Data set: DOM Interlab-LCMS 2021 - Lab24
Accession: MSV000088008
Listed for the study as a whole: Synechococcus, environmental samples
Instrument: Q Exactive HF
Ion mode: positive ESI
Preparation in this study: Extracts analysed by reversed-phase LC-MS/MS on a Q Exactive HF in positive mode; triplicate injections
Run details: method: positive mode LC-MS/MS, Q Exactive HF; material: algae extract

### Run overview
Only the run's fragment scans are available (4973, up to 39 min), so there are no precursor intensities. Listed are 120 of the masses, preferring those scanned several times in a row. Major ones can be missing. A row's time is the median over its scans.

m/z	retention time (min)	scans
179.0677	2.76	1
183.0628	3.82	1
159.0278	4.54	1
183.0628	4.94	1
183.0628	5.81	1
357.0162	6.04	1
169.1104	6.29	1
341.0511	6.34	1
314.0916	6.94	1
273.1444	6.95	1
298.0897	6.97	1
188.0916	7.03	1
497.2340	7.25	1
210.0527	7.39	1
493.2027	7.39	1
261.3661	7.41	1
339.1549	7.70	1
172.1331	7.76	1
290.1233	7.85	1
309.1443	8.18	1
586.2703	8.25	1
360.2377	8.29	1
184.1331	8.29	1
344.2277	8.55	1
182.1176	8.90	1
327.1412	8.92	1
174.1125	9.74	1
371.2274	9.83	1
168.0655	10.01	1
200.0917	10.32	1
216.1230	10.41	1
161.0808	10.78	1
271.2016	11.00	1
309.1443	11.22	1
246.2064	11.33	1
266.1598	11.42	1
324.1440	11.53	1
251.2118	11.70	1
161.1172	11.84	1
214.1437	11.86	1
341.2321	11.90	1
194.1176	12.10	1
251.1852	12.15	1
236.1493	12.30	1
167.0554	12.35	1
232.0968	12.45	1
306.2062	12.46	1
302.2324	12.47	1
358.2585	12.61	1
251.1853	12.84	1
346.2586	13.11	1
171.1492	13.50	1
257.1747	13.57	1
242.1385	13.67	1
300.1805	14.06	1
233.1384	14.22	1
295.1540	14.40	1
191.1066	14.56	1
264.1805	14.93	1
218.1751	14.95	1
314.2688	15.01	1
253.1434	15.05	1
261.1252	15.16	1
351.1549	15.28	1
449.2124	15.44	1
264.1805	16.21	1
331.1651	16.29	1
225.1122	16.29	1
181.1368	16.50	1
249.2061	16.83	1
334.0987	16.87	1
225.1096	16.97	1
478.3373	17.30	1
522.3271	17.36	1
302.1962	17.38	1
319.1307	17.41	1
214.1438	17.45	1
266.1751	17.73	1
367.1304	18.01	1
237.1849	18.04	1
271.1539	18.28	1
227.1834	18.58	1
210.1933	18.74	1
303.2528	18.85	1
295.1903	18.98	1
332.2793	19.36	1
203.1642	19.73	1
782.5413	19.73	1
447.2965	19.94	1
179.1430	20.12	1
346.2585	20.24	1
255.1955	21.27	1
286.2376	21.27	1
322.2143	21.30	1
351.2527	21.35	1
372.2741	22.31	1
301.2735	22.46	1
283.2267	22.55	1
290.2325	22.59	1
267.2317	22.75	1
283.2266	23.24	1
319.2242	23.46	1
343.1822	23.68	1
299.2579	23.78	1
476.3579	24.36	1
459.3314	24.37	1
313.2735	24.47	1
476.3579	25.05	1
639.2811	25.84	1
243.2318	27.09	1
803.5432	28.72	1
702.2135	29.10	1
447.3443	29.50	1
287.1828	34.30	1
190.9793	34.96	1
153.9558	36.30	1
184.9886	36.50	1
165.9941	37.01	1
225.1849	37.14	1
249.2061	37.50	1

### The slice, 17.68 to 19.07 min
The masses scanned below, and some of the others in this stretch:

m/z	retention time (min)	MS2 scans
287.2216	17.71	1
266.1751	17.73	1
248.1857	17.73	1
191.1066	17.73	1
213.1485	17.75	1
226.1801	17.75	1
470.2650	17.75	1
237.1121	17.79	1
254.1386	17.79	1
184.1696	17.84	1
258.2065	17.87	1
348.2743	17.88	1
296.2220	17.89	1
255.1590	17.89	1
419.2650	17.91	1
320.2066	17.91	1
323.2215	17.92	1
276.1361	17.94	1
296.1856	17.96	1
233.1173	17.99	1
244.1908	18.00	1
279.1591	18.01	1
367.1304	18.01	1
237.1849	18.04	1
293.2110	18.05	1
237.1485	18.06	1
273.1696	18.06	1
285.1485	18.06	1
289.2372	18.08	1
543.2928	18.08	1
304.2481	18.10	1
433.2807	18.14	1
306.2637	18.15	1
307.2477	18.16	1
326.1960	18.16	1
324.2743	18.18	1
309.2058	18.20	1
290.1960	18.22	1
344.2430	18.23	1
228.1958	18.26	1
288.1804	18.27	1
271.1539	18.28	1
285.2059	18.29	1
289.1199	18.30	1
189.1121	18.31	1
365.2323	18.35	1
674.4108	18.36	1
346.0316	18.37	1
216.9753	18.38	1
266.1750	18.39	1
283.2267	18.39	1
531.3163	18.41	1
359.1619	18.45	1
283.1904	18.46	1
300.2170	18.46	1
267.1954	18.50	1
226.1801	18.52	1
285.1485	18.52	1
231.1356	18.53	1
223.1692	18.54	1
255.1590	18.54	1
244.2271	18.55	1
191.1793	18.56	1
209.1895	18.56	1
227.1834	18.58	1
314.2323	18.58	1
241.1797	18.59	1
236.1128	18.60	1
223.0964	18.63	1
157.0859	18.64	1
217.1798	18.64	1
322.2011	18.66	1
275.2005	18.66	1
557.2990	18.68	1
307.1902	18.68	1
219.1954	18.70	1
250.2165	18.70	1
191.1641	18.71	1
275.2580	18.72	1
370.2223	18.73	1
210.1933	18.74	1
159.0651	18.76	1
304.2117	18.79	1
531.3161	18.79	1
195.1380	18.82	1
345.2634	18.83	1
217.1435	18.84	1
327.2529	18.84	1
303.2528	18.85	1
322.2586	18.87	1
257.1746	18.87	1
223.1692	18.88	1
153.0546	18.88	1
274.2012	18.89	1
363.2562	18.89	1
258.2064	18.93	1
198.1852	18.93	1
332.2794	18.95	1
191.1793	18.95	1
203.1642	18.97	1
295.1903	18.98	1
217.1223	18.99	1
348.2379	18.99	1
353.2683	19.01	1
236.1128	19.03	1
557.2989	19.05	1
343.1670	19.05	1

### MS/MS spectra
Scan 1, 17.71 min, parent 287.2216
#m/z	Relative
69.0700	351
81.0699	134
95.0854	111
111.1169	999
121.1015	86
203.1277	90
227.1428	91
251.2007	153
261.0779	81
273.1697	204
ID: Ion C16H31O4+, likely [M+H]+ of C16H30O4; structure open. Estimated probability 0.99.
Peaks: 69.0700: C5H9+ | 81.0699: C6H9+ | 95.0854: C7H11+ (C9H20O4 lost) | 111.1169: C8H15+ (C8H16O4 lost) | 203.1277: C10H19O4+ (C6H12 lost) | 251.2007: C16H27O2+ (2 H2O lost)
Chance of each structure for C16H30O4 [M+H]+: 2,2,4-Trimethyl-1,3-pentadienol diisobutyrate, CC(C)C(=O)OCC(C)(C)C(OC(=O)C(C)C)C(C)C, p=36% | something else, p=64%

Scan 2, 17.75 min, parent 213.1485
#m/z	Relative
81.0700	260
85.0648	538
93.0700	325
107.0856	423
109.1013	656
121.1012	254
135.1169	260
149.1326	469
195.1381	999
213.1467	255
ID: Composition C12H21O3+; not identified further. This scan alone may not settle the call. Estimated probability 0.98.
Peaks: 81.0700: C6H9+ (C6H12O3 lost) | 85.0648: C5H9O+ (C7H12O2 lost) | 93.0700: C7H9+ (C5H12O3 lost) | 107.0856: C8H11+ (C4H10O3 lost) | 109.1013: C8H13+ (C4H8O3 lost) | 135.1169: C10H15+ (C2H6O3 lost) | 149.1326: C11H17+ (CH2O2 + H2O lost) | 195.1381: C12H19O2+ (H2O lost) | 213.1467: precursor

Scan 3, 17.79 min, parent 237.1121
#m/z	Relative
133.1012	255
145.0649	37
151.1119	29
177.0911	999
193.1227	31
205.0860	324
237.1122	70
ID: Composition C13H17O4+; not identified further. Estimated probability 0.99.
Peaks: 133.1012: C10H13+ (C3H4O4 lost) | 177.0911: C11H13O2+ (C2H4O2 lost) | 205.0860: C12H13O3+ (CH4O lost) | 237.1122: precursor

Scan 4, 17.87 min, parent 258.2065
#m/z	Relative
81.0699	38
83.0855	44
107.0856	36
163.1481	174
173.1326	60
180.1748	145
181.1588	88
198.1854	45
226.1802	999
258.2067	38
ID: Composition C14H28NO3+; not identified further. Estimated probability 1.00. Class: Fatty Acyls.
Peaks: 83.0855: C6H11+ (C8H17NO3 lost) | 163.1481: C12H19+ | 173.1326: C13H17+ | 180.1748: C12H22N+ (C2H6O3 lost) | 181.1588: C12H21O+ (C2H7NO2 lost) | 198.1854: C12H24NO+ (C2H4O2 lost) | 226.1802: C13H24NO2+ (CH4O lost) | 258.2067: precursor

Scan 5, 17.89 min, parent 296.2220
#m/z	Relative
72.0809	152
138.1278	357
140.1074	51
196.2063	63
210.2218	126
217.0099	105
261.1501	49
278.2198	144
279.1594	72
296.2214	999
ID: Ion formula probably C17H30NO3+. Estimated probability 0.65.
Peaks: 72.0809: C4H10N+ | 138.1278: C9H16N+ (C8H14O3 lost) | 140.1074: C8H14NO+ (C9H16O2 lost) | 196.2063: C13H26N+ (C4H4O3 lost) | 210.2218: C14H28N+ (C3H2O3 lost) | 296.2214: precursor

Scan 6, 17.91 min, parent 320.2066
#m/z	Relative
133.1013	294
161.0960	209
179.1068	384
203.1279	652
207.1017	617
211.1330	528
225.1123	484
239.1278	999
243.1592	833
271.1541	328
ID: Ion C15H30NO6+, likely [M+NH4]+ of C15H26O6; structure open. Estimated probability 0.99.
Peaks: 133.1013: C10H13+ | 161.0960: C11H13O+ | 203.1279: C10H19O4+ (C5H11NO2 lost) | 207.1017: C12H15O3+ | 211.1330: C12H19O3+ | 225.1123: C12H17O4+ | 239.1278: C13H19O4+ | 243.1592: C13H23O4+ (C2H7NO2 lost) | 271.1541: C14H23O5+

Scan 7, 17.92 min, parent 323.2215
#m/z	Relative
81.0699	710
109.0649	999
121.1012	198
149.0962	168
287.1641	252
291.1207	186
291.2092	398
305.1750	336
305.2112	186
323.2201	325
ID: A weak lead: FA 18:4;O2 methyl ester, C19H30O4, [M+H]+. Estimated probability 0.51.
Peaks: 81.0699: C6H9+ | 109.0649: C7H9O+ | 149.0962: C10H13O+ (C9H18O3 lost) | 305.2112: C19H29O3+ (H2O lost) | 323.2201: precursor

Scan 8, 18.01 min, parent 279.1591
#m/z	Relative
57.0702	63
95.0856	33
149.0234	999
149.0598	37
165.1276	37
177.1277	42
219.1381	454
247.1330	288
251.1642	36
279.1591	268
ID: Composition C16H23O4+; not identified further. This scan alone may not settle the call. Estimated probability 0.98.
Peaks: 57.0702: C4H9+ | 149.0234: C8H5O3+ (C8H18O lost) | 177.1277: C12H17O+ (C4H6O3 lost) | 219.1381: C14H19O2+ (C2H4O2 lost) | 247.1330: C15H19O3+ (CH4O lost) | 279.1591: precursor

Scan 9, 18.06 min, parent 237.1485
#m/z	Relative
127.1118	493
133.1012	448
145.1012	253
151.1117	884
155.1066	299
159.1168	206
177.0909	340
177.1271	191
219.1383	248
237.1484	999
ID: Composition C14H21O3+; not identified further. Estimated probability 1.00.
Peaks: 127.1118: C8H15O+ (C6H6O2 lost) | 133.1012: C10H13+ (C4H8O3 lost) | 145.1012: C11H13+ (C3H8O3 lost) | 151.1117: C10H15O+ (C4H6O2 lost) | 155.1066: C9H15O2+ (C5H6O lost) | 159.1168: C12H15+ (C2H6O3 lost) | 177.0909: C11H13O2+ (C3H8O lost) | 177.1271: C12H17O+ (C2H4O2 lost) | 219.1383: C14H19O2+ (H2O lost) | 237.1484: precursor

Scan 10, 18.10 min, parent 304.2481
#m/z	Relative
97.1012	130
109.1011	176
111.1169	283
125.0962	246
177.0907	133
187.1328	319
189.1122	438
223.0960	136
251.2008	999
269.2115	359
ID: Ion C16H34NO4+, likely [M+NH4]+ of C16H30O4; structure open. Estimated probability 0.94.
Peaks: 97.1012: C7H13+ | 109.1011: C8H13+ | 111.1169: C8H15+ (C8H19NO4 lost) | 125.0962: C8H13O+ | 187.1328: C10H19O3+ (C6H15NO lost) | 189.1122: C9H17O4+ (C7H17N lost) | 251.2008: C16H27O2+ (2 H2O + NH3 lost) | 269.2115: C16H29O3+ (H2O + NH3 lost)

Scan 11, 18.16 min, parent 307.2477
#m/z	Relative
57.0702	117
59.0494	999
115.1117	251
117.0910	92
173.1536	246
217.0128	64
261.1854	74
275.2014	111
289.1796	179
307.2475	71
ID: Ion C16H35O5+, likely [M+H]+ of C16H34O5; structure open. Estimated probability 0.94. Class: Organooxygen compounds.
Peaks: 57.0702: C4H9+ | 59.0494: C3H7O+ | 115.1117: C7H15O+ (C9H20O4 lost) | 117.0910: C6H13O2+ (C10H22O3 lost) | 173.1536: C10H21O2+ (C6H14O3 lost) | 307.2475: precursor
Chance of each structure for C16H34O5 [M+H]+: 3-[3-[3-(3-butoxypropoxy)propoxy]propoxy]propan-1-ol, CCCCOCCCOCCCOCCCOCCCO, p=22% | CCCCOCC(C)OCC(C)OCC(C)OCC(C)O, p=13% | something else, p=65%

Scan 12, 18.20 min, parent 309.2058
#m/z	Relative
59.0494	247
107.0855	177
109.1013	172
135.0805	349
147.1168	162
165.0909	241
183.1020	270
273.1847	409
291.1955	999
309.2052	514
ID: Composition C18H29O4+; not identified further. Estimated probability 0.99.
Peaks: 59.0494: C3H7O+ | 107.0855: C8H11+ | 109.1013: C8H13+ | 135.0805: C9H11O+ (C9H18O3 lost) | 147.1168: C11H15+ (C7H14O4 lost) | 165.0909: C10H13O2+ (C8H16O2 lost) | 183.1020: C10H15O3+ (C8H14O lost) | 273.1847: C18H25O2+ (2 H2O lost) | 291.1955: C18H27O3+ (H2O lost) | 309.2052: precursor

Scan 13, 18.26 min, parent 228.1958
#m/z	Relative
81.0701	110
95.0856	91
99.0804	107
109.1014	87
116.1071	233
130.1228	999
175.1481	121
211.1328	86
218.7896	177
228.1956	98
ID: Composition C13H26NO2+; not identified further. Estimated probability 1.00.
Peaks: 81.0701: C6H9+ (C7H17NO2 lost) | 95.0856: C7H11+ (C6H15NO2 lost) | 99.0804: C6H11O+ (C7H15NO lost) | 109.1014: C8H13+ (C5H13NO2 lost) | 116.1071: C6H14NO+ (C7H12O lost) | 130.1228: C7H16NO+ (C6H10O lost) | 175.1481: C13H19+ (2 H2O + NH3 lost) | 228.1956: precursor

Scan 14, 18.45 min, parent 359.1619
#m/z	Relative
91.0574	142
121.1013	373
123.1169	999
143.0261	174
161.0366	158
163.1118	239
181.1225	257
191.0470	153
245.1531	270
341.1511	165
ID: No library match. Formula candidates: C17H28O6P+, score 0.78. The first would be C17H27O6P as [M+H]+. Assuming C17H28O6P+: assigned product ions: 341.1511 C17H26O5P+, 245.1531 C16H21O2+, 191.0470 C7H12O4P+, 181.1225 C11H17O2+, 163.1118 C11H15O+, 161.0366 C6H10O3P+, 123.1169 C9H15+. Mass differences fit H2O to 341.1511.

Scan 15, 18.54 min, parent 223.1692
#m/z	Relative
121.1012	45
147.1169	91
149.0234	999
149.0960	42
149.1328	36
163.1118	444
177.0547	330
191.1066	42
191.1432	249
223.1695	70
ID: Composition C14H23O2+; not identified further. Much of the strong signal is not assigned to this ion.

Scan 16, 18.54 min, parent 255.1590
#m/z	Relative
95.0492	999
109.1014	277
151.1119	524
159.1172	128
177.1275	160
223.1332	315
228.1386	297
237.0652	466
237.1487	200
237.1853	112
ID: Ion C14H23O4+, likely [M+H]+ of C14H22O4; structure open. Estimated probability 0.76.
Peaks: 95.0492: C6H7O+ (C8H16O3 lost) | 109.1014: C8H13+ (C6H10O4 lost) | 151.1119: C10H15O+ (C4H8O3 lost) | 159.1172: C12H15+ | 177.1275: C12H17O+ (C2H6O3 lost) | 223.1332: C13H19O3+ (CH4O lost) | 237.1487: C14H21O3+ (H2O lost)

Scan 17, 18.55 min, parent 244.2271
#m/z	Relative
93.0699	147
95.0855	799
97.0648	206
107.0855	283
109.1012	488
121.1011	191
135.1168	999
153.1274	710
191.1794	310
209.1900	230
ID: Ion C14H30NO2+, likely [M+NH4]+ of C14H26O2; structure open. Estimated probability 0.81.
Peaks: 93.0699: C7H9+ | 95.0855: C7H11+ | 97.0648: C6H9O+ | 107.0855: C8H11+ | 109.1012: C8H13+ | 191.1794: C14H23+ (2 H2O + NH3 lost) | 209.1900: C14H25O+ (H2O + NH3 lost)

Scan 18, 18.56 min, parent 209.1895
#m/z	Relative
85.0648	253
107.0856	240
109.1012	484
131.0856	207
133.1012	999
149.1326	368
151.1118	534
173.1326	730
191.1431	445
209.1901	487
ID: Ion C14H25O+, likely [M+H]+ of C14H24O; structure open. Estimated probability 0.87.
Peaks: 85.0648: C5H9O+ (C9H16 lost) | 107.0856: C8H11+ (C6H14O lost) | 109.1012: C8H13+ (C6H12O lost) | 149.1326: C11H17+ (C3H8O lost) | 151.1118: C10H15O+ (C4H10 lost) | 209.1901: precursor

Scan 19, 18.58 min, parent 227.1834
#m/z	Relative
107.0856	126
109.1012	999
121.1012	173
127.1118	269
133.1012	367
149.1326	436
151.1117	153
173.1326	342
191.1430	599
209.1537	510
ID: Ion C13H24NO2+, likely [M+NH4]+ of C13H20O2; structure open. The selected precursor is its M+1 isotope peak. Estimated probability 0.91.

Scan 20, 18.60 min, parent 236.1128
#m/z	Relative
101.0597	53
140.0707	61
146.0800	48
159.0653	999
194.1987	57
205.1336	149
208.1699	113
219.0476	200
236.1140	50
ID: [M+NH4]+ of C9H14O6; best candidate, uncertain: triacetin, CC(=O)OCC(COC(C)=O)OC(C)=O. Estimated probability 0.52.
Peaks: 101.0597: C5H9O2+ (C4H9NO4 lost) | 159.0653: C7H11O4+ (C2H7NO2 lost) | 236.1140: precursor
Chance of each structure for C9H14O6 [M+NH4]+: triacetin, CC(=O)OCC(COC(C)=O)OC(C)=O, p=52% | something else, p=48%

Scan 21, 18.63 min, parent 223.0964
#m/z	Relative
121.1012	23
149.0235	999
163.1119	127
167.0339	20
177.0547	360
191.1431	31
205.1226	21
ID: [M+H]+ of C12H14O4; a weak lead is Diethyl phthalate, CCOC(=O)c1ccccc1C(=O)OCC or something close to it. Estimated probability 0.58.
Peaks: 149.0235: C8H5O3+ (C4H10O lost) | 177.0547: C10H9O3+ (C2H6O lost)
Chance of each structure for C12H14O4 [M+H]+: Diethyl phthalate, CCOC(=O)c1ccccc1C(=O)OCC, p=23% | something else, p=77%

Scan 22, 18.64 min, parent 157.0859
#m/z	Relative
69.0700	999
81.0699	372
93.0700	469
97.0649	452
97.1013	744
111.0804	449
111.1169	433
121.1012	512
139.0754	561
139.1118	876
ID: Ion C8H13O3+, likely [M+H]+ of C8H12O3; structure open. Estimated probability 0.76.
Peaks: 69.0700: C5H9+ (C3H4O3 lost) | 81.0699: C6H9+ (C2H4O3 lost) | 93.0700: C7H9+ (CH2O2 + H2O lost) | 97.0649: C6H9O+ (C2H4O2 lost) | 111.0804: C7H11O+ (CH2O2 lost) | 139.0754: C8H11O2+ (H2O lost)

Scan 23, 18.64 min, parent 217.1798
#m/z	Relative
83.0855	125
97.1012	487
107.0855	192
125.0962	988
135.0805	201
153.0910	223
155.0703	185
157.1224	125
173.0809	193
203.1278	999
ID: Ion C12H25O3+, likely [M+H]+ of C12H24O3; structure open. Much of the strong signal is not assigned to this ion.

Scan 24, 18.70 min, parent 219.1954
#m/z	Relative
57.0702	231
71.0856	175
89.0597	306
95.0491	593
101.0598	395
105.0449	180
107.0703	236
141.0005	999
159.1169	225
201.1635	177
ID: Ion C12H27O3+, likely [M+H]+ of C12H26O3; structure open.

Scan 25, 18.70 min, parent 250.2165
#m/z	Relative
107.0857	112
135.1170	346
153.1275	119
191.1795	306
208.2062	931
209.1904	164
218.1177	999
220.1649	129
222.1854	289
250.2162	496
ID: Ion formula probably C16H28NO+. Estimated probability 0.67.
Peaks: 107.0857: C8H11+ (C8H17NO lost) | 135.1170: C10H15+ (C6H13NO lost) | 153.1275: C10H17O+ (C6H11N lost) | 191.1795: C14H23+ (C2H5NO lost) | 208.2062: C14H26N+ (C2H2O lost) | 209.1904: C14H25O+ (C2H3N lost) | 222.1854: C14H24NO+ (C2H4 lost) | 250.2162: precursor

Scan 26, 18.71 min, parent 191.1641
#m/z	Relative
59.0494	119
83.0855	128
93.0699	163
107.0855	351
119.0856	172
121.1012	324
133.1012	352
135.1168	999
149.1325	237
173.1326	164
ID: Ion C10H23O3+, likely [M+H]+ of C10H22O3; structure open.

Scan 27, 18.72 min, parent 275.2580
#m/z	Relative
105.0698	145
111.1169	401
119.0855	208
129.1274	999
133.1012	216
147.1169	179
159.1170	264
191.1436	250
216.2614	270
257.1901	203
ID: Ion formula probably C16H35O3+. The call may need more than this one scan.

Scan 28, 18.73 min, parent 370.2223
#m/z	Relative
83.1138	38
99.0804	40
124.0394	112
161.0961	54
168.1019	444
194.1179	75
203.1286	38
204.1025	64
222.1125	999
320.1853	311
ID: Ion formula probably C19H32NO6+. Estimated probability 0.82.
Peaks: 99.0804: C6H11O+ | 124.0394: C6H6NO2+ | 161.0961: C11H13O+ | 168.1019: C9H14NO2+ | 194.1179: C11H16NO2+ (C8H16O4 lost) | 222.1125: C12H16NO3+ (C7H16O3 lost) | 320.1853: C18H26NO4+

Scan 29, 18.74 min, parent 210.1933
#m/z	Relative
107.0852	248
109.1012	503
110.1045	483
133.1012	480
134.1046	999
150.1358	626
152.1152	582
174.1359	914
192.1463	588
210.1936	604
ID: Composition C14H25O+; not identified further. The selected precursor is its M+1 isotope peak.

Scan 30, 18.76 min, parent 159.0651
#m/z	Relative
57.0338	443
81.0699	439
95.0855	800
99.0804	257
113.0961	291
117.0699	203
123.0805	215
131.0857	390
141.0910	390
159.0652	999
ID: Ion C7H11O4+, likely [M+H]+ of C7H10O4; structure open.

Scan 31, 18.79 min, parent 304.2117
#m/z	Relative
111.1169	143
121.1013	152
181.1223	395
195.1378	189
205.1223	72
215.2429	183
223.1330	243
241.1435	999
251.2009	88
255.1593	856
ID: Ion C15H30NO5+, likely [M+NH4]+ of C15H26O5; structure open. Estimated probability 0.74.
Peaks: 111.1169: C8H15+ (C7H15NO5 lost) | 195.1378: C12H19O2+ | 205.1223: C13H17O2+ | 223.1330: C13H19O3+ | 241.1435: C13H21O4+ | 255.1593: C14H23O4+

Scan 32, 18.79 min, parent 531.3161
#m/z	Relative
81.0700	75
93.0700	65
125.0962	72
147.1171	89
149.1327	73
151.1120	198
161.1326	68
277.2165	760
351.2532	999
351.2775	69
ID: A weak lead: MGMG 18:3;O, C27H46O10, [M+H]+. Estimated probability 0.60.
Peaks: 81.0700: C6H9+ | 93.0700: C7H9+ | 125.0962: C8H13O+ | 147.1171: C11H15+ | 149.1327: C11H17+ | 151.1120: C10H15O+ | 161.1326: C12H17+ | 277.2165: C18H29O2+ | 351.2532: C21H35O4+ (C6H12O6 lost)

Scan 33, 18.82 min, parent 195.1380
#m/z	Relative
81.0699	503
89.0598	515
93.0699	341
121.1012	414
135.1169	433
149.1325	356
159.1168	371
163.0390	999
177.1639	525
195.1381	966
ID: Composition C12H19O2+; not identified further. Estimated probability 1.00.
Peaks: 81.0699: C6H9+ (C6H10O2 lost) | 93.0699: C7H9+ (C5H10O2 lost) | 135.1169: C10H15+ (C2H4O2 lost) | 149.1325: C11H17+ (CH2O2 lost) | 159.1168: C12H15+ (2 H2O lost) | 195.1381: precursor

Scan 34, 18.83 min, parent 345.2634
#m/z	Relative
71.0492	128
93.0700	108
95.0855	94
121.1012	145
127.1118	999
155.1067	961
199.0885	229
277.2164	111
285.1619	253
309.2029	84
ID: Ion C19H37O5+, likely [M+H]+ of C19H36O5; structure open. Estimated probability 0.83.
Peaks: 71.0492: C4H7O+ | 93.0700: C7H9+ | 95.0855: C7H11+ | 127.1118: C8H15O+ | 155.1067: C9H15O2+ (C10H22O3 lost) | 277.2164: C18H29O2+

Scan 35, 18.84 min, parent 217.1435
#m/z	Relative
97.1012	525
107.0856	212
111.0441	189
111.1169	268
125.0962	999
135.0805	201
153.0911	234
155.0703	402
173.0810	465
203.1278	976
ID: [M+H]+ of C11H20O4; a weak lead is Dimethyl azelate, COC(=O)CCCCCCCC(=O)OC or something close to it. Estimated probability 0.52. Class: Fatty Acyls.
Peaks: 97.1012: C7H13+ (C4H8O4 lost) | 107.0856: C8H11+ | 111.0441: C6H7O2+ | 111.1169: C8H15+ (C3H6O4 lost) | 125.0962: C8H13O+ (C3H8O3 lost) | 135.0805: C9H11O+ | 153.0911: C9H13O2+ | 155.0703: C8H11O3+ | 173.0810: C8H13O4+ (C3H8 lost) | 203.1278: C10H19O4+ (CH2 lost)
Chance of each structure for C11H20O4 [M+H]+: Dimethyl azelate, COC(=O)CCCCCCCC(=O)OC, p=45% | 10-Methoxy-10-oxodecanoic acid, COC(=O)CCCCCCCCC(=O)O, p=4% | something else, p=51%

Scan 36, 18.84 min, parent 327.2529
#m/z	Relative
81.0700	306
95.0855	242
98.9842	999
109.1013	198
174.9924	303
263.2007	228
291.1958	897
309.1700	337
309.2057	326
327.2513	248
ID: Ion formula probably C19H35O4+. Estimated probability 0.68.
Peaks: 81.0700: C6H9+ | 95.0855: C7H11+ | 109.1013: C8H13+ | 263.2007: C17H27O2+ | 327.2513: precursor

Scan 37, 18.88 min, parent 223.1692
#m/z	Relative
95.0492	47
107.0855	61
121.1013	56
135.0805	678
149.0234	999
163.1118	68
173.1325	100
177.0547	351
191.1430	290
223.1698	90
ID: Composition C14H23O2+; not identified further. Much of the strong signal is not assigned to this ion.

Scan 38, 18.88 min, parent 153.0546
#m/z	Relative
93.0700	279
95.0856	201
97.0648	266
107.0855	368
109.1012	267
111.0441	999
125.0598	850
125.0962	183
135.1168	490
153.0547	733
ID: Ion C8H9O3+, likely [M+H]+ of C8H8O3; structure open. Estimated probability 0.75.
Peaks: 97.0648: C6H9O+ (C2O2 lost) | 111.0441: C6H7O2+ (C2H2O lost) | 125.0598: C7H9O2+ (CO lost) | 153.0547: precursor

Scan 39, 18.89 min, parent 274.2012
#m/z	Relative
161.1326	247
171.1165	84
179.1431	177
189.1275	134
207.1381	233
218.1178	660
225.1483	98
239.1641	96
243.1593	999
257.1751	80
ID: Ion C14H28NO4+, likely [M+NH4]+ of C14H24O4; structure open. Estimated probability 0.89.
Peaks: 161.1326: C12H17+ | 171.1165: C13H15+ | 179.1431: C12H19O+ | 189.1275: C13H17O+ | 207.1381: C13H19O2+ | 225.1483: C13H21O3+ | 239.1641: C14H23O3+ (H2O + NH3 lost) | 243.1593: C13H23O4+ (CH5N lost) | 257.1751: C14H25O4+ (NH3 lost)

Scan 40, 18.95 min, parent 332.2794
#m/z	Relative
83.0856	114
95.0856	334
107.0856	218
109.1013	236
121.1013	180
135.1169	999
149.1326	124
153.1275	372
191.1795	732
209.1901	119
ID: Ion C18H38NO4+, likely [M+NH4]+ of C18H34O4; structure open. Estimated probability 0.89.
Peaks: 83.0856: C6H11+ | 95.0856: C7H11+ | 107.0856: C8H11+ | 109.1013: C8H13+ | 135.1169: C10H15+ | 149.1326: C11H17+ | 153.1275: C10H17O+
Chance of each structure for C18H34O4 [M+NH4]+: CC(C)CC(C)(C#CC(C)(CC(C)C)OCCO)OCCO, p=29% | something else, p=71%

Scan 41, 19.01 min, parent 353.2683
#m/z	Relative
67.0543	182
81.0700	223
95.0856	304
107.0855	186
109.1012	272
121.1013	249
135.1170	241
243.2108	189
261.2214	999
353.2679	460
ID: A weak lead: MG 18:3, C21H36O4, [M+H]+. Estimated probability 0.51.
Peaks: 67.0543: C5H7+ | 81.0700: C6H9+ | 95.0856: C7H11+ | 107.0855: C8H11+ | 109.1012: C8H13+ | 135.1170: C10H15+ | 243.2108: C18H27+ | 261.2214: C18H29O+ (C3H8O3 lost) | 353.2679: precursor

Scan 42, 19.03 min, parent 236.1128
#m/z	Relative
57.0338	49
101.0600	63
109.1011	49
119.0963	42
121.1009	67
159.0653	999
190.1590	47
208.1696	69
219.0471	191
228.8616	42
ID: Likely triacetin, CC(=O)OCC(COC(C)=O)OC(C)=O (C9H14O6, [M+NH4]+). Estimated probability 0.78.
Peaks: 57.0338: C3H5O+ (C6H13NO5 lost) | 101.0600: C5H9O2+ (C4H9NO4 lost) | 109.1011: C8H13+ (CH5NO6 lost) | 159.0653: C7H11O4+ (C2H7NO2 lost)
Chance of each structure for C9H14O6 [M+NH4]+: triacetin, CC(=O)OCC(COC(C)=O)OC(C)=O, p=78% | 1,1-diacetyloxypropan-2-yl acetate, CC(=O)OC(C)C(OC(C)=O)OC(C)=O, p=8% | something else, p=14%

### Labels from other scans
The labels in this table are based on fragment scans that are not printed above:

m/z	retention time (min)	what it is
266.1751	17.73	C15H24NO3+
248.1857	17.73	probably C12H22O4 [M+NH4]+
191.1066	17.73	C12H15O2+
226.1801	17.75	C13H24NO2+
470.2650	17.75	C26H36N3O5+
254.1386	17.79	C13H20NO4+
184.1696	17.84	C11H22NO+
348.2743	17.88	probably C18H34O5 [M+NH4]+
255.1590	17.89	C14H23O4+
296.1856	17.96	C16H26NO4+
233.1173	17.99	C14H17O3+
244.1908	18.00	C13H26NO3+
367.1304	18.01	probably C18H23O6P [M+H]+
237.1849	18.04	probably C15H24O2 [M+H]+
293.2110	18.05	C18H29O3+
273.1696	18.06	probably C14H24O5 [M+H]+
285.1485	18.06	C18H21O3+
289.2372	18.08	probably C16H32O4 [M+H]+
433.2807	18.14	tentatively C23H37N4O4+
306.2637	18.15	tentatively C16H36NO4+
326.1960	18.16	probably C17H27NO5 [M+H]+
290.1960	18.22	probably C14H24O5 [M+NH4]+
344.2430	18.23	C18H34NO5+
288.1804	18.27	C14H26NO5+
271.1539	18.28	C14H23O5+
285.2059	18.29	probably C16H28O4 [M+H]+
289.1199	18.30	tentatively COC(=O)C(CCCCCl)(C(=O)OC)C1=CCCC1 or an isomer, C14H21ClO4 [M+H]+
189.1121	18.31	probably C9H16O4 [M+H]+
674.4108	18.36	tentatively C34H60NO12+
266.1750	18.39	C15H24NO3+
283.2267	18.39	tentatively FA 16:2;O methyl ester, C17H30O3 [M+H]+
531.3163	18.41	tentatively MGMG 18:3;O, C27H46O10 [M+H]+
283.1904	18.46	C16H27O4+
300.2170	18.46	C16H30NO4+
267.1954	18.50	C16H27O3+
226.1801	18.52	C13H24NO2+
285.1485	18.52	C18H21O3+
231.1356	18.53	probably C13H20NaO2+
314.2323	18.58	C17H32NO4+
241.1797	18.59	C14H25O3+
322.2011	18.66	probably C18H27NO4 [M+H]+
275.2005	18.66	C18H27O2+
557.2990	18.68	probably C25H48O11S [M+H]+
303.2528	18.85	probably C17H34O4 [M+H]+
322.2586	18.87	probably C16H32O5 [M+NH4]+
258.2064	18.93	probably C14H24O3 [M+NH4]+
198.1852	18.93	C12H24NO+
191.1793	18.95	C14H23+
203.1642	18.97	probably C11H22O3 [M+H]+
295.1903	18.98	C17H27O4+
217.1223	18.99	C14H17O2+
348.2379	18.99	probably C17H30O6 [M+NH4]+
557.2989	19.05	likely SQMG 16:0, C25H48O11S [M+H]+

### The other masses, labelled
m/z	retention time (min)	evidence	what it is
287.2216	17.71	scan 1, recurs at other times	probably C16H30O4 [M+H]+ (perhaps background, or a peak's tail)
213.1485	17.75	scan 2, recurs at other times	probably C12H21O3+ (perhaps background, or a peak's tail)
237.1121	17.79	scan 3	C13H17O4+
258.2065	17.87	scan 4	C14H28NO3+
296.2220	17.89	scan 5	tentatively C17H30NO3+
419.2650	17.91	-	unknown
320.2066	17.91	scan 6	probably C15H26O6 [M+NH4]+
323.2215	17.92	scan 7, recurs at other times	tentatively FA 18:4;O2 methyl ester, C19H30O4 [M+H]+ (perhaps background, or a peak's tail)
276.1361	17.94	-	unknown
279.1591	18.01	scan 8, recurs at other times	probably C16H23O4+ (perhaps background, or a peak's tail)
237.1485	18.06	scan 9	C14H21O3+
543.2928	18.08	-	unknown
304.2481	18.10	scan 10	probably C16H30O4 [M+NH4]+
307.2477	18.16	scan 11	probably C16H34O5 [M+H]+
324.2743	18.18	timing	probably [M+NH4]+ of the molecule that gives 307.2477 (C16H34O5)
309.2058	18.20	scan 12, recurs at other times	C18H29O4+ (perhaps background, or a peak's tail)
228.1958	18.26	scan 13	C13H26NO2+
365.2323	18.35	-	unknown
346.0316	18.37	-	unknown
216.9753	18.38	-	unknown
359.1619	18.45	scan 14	unknown
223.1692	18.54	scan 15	probably C14H23O2+ (the spectrum may be mixed)
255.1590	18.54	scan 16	probably C14H22O4 [M+H]+
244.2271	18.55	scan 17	probably C14H26O2 [M+NH4]+
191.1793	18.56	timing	probably [M+H-2H2O]+ of the molecule that gives 244.2271 (C14H26O2)
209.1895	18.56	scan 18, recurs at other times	probably C14H24O [M+H]+ (perhaps background, or a peak's tail)
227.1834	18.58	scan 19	perhaps an isotope peak of C13H24NO2+
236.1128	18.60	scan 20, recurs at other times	tentatively triacetin, C9H14O6 [M+NH4]+ (perhaps background, or a peak's tail)
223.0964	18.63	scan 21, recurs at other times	tentatively Diethyl phthalate or an isomer, C12H14O4 [M+H]+, usually a lab contaminant (perhaps background, or a peak's tail)
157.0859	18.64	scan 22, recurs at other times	probably C8H12O3 [M+H]+ (perhaps background, or a peak's tail)
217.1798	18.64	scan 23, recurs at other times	probably C12H24O3 [M+H]+ (the spectrum may be mixed) (perhaps background, or a peak's tail)
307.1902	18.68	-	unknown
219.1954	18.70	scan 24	probably C12H26O3 [M+H]+
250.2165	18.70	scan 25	tentatively C16H28NO+
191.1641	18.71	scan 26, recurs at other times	probably C10H22O3 [M+H]+ (perhaps background, or a peak's tail)
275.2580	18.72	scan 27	tentatively C16H35O3+
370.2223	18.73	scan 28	tentatively C19H32NO6+
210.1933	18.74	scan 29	perhaps an isotope peak of C14H25O+
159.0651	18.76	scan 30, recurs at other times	probably C7H10O4 [M+H]+ (perhaps background, or a peak's tail)
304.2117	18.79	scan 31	probably C15H26O5 [M+NH4]+
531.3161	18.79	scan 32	tentatively MGMG 18:3;O, C27H46O10 [M+H]+
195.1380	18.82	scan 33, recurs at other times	C12H19O2+ (perhaps background, or a peak's tail)
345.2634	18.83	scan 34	probably C19H36O5 [M+H]+
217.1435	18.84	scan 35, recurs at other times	tentatively Dimethyl azelate or an isomer, C11H20O4 [M+H]+ (perhaps background, or a peak's tail)
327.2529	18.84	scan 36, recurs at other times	tentatively C19H35O4+ (perhaps background, or a peak's tail)
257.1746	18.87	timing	probably [M+H]+ of the molecule that gives 274.2012 (C14H24O4)
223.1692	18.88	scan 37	probably C14H23O2+ (the spectrum may be mixed)
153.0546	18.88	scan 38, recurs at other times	probably C8H8O3 [M+H]+ (perhaps background, or a peak's tail)
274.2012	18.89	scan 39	probably C14H24O4 [M+NH4]+
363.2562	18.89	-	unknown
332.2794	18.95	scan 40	probably C18H34O4 [M+NH4]+
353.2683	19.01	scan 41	tentatively MG 18:3, C21H36O4 [M+H]+
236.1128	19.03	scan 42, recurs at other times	likely triacetin, C9H14O6 [M+NH4]+ (perhaps background, or a peak's tail)
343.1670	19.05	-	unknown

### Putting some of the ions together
- At 18.16 min, 2 masses probably come from one molecule, C16H34O5: 307.2477 [M+H]+ and 324.2743 [M+NH4]+.
- At 18.55 min, 2 masses probably come from one molecule, C14H26O2: 244.2271 [M+NH4]+ and 191.1793 [M+H-2H2O]+.
- At 18.89 min, 2 masses probably come from one molecule, C14H24O4: 274.2012 [M+NH4]+ and 257.1746 [M+H]+.